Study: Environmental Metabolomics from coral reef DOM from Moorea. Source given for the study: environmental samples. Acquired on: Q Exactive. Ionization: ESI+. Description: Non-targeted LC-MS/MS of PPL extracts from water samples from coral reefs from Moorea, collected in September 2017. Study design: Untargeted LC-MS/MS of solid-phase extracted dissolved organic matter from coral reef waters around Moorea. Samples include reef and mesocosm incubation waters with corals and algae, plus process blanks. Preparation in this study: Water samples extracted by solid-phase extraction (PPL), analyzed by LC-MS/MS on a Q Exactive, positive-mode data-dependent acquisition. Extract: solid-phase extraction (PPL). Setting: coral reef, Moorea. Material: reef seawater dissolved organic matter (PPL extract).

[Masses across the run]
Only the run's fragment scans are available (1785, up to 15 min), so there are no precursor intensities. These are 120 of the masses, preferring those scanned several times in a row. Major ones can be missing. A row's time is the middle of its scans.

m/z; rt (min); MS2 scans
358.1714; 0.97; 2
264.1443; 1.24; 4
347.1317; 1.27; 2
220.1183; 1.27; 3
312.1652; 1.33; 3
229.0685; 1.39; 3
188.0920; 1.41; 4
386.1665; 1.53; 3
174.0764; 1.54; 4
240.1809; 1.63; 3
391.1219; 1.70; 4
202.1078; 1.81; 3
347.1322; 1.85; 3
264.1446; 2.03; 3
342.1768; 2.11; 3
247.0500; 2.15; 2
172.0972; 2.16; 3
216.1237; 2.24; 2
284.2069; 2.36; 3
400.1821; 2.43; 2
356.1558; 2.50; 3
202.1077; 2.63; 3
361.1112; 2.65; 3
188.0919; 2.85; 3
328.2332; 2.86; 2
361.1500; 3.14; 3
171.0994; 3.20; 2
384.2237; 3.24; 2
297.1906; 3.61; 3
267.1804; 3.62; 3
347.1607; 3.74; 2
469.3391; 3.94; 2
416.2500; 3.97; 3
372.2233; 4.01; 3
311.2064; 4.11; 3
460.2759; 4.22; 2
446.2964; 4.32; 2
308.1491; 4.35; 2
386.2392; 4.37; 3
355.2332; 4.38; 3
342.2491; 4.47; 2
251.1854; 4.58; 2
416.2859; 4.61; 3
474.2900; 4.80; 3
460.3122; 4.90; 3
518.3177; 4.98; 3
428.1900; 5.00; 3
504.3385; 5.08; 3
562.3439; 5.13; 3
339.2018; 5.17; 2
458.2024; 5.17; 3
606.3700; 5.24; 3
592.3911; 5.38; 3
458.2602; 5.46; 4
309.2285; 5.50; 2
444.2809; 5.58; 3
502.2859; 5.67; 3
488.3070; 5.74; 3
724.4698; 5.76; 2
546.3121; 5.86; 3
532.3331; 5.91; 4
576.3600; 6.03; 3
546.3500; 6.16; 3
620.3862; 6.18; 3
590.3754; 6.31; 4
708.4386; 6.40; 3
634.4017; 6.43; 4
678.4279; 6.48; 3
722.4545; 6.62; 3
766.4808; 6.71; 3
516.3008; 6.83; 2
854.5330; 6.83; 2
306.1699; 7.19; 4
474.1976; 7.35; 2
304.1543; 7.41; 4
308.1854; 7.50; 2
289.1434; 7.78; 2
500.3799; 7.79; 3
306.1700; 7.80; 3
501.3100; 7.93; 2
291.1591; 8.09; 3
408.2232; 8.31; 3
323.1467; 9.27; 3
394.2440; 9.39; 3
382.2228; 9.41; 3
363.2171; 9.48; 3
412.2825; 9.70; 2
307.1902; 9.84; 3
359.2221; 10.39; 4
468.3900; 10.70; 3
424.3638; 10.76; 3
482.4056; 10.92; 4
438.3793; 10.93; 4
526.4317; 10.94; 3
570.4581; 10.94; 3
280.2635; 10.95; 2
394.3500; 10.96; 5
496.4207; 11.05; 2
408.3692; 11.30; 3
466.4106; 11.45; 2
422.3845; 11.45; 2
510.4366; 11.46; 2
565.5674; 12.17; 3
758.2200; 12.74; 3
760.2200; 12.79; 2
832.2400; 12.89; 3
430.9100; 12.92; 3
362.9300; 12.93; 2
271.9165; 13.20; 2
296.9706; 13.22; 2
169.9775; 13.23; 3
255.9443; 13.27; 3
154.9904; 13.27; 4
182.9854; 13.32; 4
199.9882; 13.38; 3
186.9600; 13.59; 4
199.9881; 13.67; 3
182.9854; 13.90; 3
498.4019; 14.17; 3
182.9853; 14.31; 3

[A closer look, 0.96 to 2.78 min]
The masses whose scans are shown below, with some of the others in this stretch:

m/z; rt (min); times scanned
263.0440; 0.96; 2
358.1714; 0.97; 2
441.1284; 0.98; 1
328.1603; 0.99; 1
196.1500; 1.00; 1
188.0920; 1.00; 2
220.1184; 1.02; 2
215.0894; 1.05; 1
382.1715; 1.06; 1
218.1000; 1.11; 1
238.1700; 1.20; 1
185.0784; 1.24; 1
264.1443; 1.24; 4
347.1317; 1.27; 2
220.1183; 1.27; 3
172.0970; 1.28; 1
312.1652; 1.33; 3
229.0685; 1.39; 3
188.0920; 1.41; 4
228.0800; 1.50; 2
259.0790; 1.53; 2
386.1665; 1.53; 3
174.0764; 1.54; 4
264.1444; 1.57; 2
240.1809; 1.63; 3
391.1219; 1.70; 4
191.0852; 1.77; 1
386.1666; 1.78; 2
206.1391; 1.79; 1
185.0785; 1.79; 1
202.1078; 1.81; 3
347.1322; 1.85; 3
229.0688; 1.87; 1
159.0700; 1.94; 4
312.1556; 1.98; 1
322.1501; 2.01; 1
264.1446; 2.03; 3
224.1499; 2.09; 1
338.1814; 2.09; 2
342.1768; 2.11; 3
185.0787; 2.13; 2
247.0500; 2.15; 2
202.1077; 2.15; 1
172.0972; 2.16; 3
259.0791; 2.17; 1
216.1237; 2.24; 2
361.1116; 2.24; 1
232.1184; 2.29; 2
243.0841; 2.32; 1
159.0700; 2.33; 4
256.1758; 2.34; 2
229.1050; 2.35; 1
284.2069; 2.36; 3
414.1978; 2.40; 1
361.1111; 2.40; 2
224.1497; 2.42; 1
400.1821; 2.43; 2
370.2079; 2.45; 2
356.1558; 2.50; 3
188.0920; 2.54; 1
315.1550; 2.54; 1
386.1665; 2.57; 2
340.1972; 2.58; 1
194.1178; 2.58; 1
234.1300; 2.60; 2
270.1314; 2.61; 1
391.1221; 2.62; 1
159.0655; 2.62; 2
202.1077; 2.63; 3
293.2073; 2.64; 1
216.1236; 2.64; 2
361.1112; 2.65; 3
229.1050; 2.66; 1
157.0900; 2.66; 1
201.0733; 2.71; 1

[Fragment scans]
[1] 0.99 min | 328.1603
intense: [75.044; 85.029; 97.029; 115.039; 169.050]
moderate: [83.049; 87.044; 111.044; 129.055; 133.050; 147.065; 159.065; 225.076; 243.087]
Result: Likely formula C12H22O9 ([M+NH4]+, ion C12H26NO9+). Confidence 0.96. Class: Organooxygen compounds.

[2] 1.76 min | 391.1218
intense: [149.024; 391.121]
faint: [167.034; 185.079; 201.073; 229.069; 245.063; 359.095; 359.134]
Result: Likely formula C14H24O11 ([M+Na]+, ion C14H24NaO11+). Confidence 0.92. Class: Organooxygen compounds. This ion alone may not settle the call.

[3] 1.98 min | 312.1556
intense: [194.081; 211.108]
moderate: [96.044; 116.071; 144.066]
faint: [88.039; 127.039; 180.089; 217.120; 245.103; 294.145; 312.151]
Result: Ion formula probably C14H22N3O5+. Confidence 0.84.

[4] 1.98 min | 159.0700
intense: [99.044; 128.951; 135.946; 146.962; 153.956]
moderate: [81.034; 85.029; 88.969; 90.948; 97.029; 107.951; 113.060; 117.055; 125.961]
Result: Likely inorganic or metal-containing ion. A better scan would help confirm this. Confidence 0.78.

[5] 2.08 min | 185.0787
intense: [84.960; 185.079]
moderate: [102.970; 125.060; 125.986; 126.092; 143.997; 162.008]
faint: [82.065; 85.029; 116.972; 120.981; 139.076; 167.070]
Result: Ion formula probably C7H14NaO4+. The call may need more than this one scan. Much of the strong signal is not assigned to this ion.

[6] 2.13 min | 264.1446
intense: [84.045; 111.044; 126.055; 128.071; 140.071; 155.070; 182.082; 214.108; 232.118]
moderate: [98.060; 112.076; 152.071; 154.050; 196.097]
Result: Likely formula C11H21NO6 ([M+H]+, ion C11H22NO6+). Confidence 0.82.

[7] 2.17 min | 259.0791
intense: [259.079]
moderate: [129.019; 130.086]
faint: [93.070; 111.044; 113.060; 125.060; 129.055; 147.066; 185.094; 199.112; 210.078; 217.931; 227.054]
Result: Ion formula C9H16NaO7+; adduct and structure open. This ion alone may not settle the call. Confidence 0.91.

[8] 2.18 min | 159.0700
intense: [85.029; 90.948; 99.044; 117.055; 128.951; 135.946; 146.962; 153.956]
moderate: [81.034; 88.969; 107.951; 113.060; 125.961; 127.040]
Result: Likely inorganic or metal-containing ion. A better scan would help confirm this. Confidence 0.78.

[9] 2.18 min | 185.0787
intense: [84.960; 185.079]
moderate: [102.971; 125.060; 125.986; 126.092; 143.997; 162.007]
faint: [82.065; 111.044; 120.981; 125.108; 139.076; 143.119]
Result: Ion formula probably C7H14NaO4+. The call may need more than this one scan. Much of the strong signal is not assigned to this ion.

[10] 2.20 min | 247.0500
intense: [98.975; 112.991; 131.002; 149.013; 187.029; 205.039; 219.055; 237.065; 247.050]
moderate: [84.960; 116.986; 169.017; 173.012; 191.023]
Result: Reads as calcium adduct ion (CaC9H14NO3Na+). Confidence 0.69.

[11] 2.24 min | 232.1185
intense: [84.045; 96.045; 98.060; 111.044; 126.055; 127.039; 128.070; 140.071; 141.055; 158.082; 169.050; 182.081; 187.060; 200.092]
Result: Ion formula probably C10H18NO5+. Confidence 0.82.

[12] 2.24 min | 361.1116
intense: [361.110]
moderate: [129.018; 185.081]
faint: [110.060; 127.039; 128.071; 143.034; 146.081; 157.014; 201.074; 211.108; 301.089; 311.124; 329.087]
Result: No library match. No formula scored well. Small ions: 157.014 C6H5O5+, 146.081 C6H12NO3+, 129.018 C5H5O4+, 128.071 C6H10NO2+, 110.060 C6H8NO+.

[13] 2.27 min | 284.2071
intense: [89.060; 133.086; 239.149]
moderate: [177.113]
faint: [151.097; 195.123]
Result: [M+NH4]+ of C12H26O6; best candidate, uncertain: 3,6,9,12,15-Pentaoxaheptadecan-1-ol, CCOCCOCCOCCOCCOCCO. Confidence 0.55. Class: Organooxygen compounds.
Candidates for C12H26O6 [M+NH4]+, with the chance of each:
  3,6,9,12,15-Pentaoxaheptadecan-1-ol, CCOCCOCCOCCOCCOCCO: 0.55
  not listed: 0.45

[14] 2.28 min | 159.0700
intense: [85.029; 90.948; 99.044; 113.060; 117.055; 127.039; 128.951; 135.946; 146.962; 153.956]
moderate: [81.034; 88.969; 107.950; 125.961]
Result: Likely inorganic or metal-containing ion. A better scan would help confirm this. Confidence 0.78.

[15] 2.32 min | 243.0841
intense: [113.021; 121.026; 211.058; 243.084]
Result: Likely formula C9H16O6 ([M+Na]+, ion C9H16NaO6+). Confidence 0.91.

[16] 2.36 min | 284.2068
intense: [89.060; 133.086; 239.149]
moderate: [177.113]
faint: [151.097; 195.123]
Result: [M+NH4]+ of C12H26O6; best candidate, uncertain: 3,6,9,12,15-Pentaoxaheptadecan-1-ol, CCOCCOCCOCCOCCOCCO. Confidence 0.55. Class: Organooxygen compounds.
Candidates for C12H26O6 [M+NH4]+, with the chance of each:
  3,6,9,12,15-Pentaoxaheptadecan-1-ol, CCOCCOCCOCCOCCOCCO: 0.55
  not listed: 0.45

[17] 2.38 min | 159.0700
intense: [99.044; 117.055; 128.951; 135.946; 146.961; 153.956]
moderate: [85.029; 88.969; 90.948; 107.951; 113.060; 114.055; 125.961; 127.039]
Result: Likely inorganic or metal-containing ion. A better scan would help confirm this. Confidence 0.78.

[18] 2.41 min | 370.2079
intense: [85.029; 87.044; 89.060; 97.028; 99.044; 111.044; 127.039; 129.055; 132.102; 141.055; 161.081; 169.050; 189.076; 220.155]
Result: Ion formula probably C15H32NO9+. Confidence 0.80.

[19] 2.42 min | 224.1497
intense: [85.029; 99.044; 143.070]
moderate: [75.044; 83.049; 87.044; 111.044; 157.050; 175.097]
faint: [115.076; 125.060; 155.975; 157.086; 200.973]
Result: Likely formula C9H18O5 ([M+NH4]+, ion C9H22NO5+). Confidence 0.99. Class: Organooxygen compounds.

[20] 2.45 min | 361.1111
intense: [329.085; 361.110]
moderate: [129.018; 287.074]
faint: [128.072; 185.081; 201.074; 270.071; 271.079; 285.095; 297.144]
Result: Likely formula C13H22O10 ([M+Na]+, ion C13H22NaO10+). Confidence 0.91. Class: Organooxygen compounds. This ion alone may not settle the call.

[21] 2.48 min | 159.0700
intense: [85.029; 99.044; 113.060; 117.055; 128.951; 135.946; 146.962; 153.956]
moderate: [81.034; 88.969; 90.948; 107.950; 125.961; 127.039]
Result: Likely inorganic or metal-containing ion. A better scan would help confirm this. Confidence 0.78.

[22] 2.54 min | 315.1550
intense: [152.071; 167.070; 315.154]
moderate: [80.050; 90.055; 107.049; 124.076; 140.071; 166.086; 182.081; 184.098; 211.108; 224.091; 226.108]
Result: Ion formula C14H23N2O6+; adduct and structure open. Confidence 0.99.

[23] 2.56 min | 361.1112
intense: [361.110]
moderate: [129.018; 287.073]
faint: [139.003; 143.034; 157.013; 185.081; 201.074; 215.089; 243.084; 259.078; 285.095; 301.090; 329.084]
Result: Likely formula C13H22O10 ([M+Na]+, ion C13H22NaO10+). A better scan would help confirm this. Confidence 0.87.

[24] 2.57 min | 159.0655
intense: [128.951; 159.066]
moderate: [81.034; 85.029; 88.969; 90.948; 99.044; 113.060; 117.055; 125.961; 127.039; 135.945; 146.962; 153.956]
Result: Likely formula C7H10O4 ([M+H]+, ion C7H11O4+).

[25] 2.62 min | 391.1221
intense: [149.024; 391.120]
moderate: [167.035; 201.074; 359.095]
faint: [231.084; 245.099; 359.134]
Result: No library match. Tentative formulas, best first: C14H24NaO11+, score 0.33; C20H23O6S+, score 0.08. Mass differences fit CH4O to 359.095.

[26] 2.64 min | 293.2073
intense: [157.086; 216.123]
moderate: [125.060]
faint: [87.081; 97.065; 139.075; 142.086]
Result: Ion formula probably C13H29N2O5+. This ion alone may not settle the call. Confidence 0.63.

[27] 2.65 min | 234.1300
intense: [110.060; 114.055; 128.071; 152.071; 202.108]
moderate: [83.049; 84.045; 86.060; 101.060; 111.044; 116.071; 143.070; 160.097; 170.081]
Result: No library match. No formula scored well.

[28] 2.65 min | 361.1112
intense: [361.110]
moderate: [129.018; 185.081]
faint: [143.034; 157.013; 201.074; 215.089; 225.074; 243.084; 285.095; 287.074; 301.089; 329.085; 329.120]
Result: Likely formula C13H22O10 ([M+Na]+, ion C13H22NaO10+). A better scan would help confirm this. Confidence 0.89.

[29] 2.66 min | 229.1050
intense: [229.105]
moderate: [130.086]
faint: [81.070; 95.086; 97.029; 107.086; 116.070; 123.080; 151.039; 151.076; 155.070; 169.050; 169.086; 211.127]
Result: Ion formula probably C9H18NaO5+. A better scan would help confirm this.

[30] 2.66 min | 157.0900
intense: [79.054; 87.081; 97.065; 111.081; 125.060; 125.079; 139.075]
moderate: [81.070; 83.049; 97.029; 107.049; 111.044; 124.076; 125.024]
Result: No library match. No formula scored well.

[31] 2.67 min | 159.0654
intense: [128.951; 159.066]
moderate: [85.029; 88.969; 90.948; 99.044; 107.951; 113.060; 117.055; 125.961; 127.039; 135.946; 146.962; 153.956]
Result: Likely formula C7H10O4 ([M+H]+, ion C7H11O4+).

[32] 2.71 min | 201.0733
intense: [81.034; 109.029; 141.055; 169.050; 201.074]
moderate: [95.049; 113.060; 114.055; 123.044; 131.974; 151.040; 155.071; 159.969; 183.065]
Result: Ion formula probably C7H14NaO5+. Confidence 0.67.

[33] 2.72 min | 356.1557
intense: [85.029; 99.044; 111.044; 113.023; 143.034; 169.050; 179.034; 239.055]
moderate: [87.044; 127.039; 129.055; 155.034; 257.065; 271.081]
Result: Likely formula C13H22O10 ([M+NH4]+, ion C13H26NO10+). Confidence 0.96.

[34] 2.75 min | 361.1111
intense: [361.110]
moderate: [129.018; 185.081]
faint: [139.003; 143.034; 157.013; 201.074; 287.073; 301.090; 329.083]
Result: Likely formula C13H22O10 ([M+Na]+, ion C13H22NaO10+). A better scan would help confirm this. Confidence 0.83.

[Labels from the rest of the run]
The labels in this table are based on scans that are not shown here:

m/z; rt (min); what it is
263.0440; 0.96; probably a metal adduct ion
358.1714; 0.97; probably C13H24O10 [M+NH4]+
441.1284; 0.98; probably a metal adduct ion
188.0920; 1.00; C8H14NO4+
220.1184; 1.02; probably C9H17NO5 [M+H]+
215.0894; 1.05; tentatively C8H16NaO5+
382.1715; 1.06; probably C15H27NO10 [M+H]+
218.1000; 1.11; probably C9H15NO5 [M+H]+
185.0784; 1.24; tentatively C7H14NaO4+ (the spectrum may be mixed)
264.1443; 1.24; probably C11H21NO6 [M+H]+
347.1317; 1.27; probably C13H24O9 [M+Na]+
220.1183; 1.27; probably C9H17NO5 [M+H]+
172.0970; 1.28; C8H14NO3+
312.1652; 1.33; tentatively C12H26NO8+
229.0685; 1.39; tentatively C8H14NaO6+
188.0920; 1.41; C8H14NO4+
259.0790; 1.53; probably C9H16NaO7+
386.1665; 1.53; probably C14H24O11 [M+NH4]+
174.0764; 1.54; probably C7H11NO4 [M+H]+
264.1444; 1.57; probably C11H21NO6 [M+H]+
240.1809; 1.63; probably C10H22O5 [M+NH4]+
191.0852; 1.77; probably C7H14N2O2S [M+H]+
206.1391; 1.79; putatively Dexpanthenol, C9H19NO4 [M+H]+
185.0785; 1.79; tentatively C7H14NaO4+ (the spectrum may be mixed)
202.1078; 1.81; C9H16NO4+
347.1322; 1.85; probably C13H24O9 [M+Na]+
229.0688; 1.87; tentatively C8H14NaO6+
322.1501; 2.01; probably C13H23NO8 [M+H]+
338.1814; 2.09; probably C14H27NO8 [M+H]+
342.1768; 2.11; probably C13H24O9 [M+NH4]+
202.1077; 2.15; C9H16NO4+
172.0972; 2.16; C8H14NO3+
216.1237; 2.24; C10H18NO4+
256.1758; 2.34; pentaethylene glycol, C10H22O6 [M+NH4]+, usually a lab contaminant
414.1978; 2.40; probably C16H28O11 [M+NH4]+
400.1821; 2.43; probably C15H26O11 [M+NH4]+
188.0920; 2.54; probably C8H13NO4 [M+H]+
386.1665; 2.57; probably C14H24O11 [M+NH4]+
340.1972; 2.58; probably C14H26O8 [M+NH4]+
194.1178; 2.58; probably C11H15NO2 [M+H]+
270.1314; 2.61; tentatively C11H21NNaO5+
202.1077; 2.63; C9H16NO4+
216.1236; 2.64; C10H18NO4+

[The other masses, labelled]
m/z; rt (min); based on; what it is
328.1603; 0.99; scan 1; probably C12H22O9 [M+NH4]+
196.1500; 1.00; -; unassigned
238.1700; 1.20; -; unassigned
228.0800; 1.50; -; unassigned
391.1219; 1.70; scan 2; probably C14H24O11 [M+Na]+
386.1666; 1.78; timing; probably [M+NH4]+ of the molecule that gives 391.1219 (C14H24O11)
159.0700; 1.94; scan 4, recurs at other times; probably an inorganic or metal-containing ion (perhaps background, or a peak's tail)
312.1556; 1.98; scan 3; tentatively C14H22N3O5+
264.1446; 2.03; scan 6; probably C11H21NO6 [M+H]+
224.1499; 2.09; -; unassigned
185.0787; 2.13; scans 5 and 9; tentatively C7H14NaO4+ (the spectrum may be mixed)
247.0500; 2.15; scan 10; probably a calcium adduct ion
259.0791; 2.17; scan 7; probably C9H16NaO7+
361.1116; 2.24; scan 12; unassigned
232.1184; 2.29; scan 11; tentatively C10H18NO5+
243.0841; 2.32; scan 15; probably C9H16O6 [M+Na]+
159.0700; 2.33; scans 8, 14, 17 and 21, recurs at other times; probably an inorganic or metal-containing ion (perhaps background, or a peak's tail)
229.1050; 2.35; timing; probably [M+Na]+ of the molecule that gives 224.1497 (C9H18O5)
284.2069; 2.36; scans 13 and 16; tentatively 3,6,9,12,15-Pentaoxaheptadecan-1-ol, C12H26O6 [M+NH4]+, usually a lab contaminant
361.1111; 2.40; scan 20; probably C13H22O10 [M+Na]+
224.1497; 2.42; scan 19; probably C9H18O5 [M+NH4]+
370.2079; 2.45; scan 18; tentatively C15H32NO9+
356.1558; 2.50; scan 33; probably C13H22O10 [M+NH4]+
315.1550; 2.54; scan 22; C14H23N2O6+
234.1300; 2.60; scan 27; unassigned
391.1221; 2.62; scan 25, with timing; probably [M+Na]+ of the molecule that gives 386.1665 (C14H24O11)
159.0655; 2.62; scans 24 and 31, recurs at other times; probably C7H10O4 [M+H]+ (perhaps background, or a peak's tail)
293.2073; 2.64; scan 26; tentatively C13H29N2O5+
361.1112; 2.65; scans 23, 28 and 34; probably C13H22O10 [M+Na]+
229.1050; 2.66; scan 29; tentatively C9H18NaO5+
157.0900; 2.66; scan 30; unassigned
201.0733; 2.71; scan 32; tentatively C7H14NaO5+

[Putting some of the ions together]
- At 1.70 min, 2 masses probably come from one molecule, C14H24O11: 391.1219 [M+Na]+ and 386.1666 [M+NH4]+.
- At 2.42 min, 2 masses probably come from one molecule, C9H18O5: 224.1497 [M+NH4]+ and 229.1050 [M+Na]+.
- At 2.57 min, 2 masses probably come from one molecule, C14H24O11: 386.1665 [M+NH4]+ and 391.1221 [M+Na]+.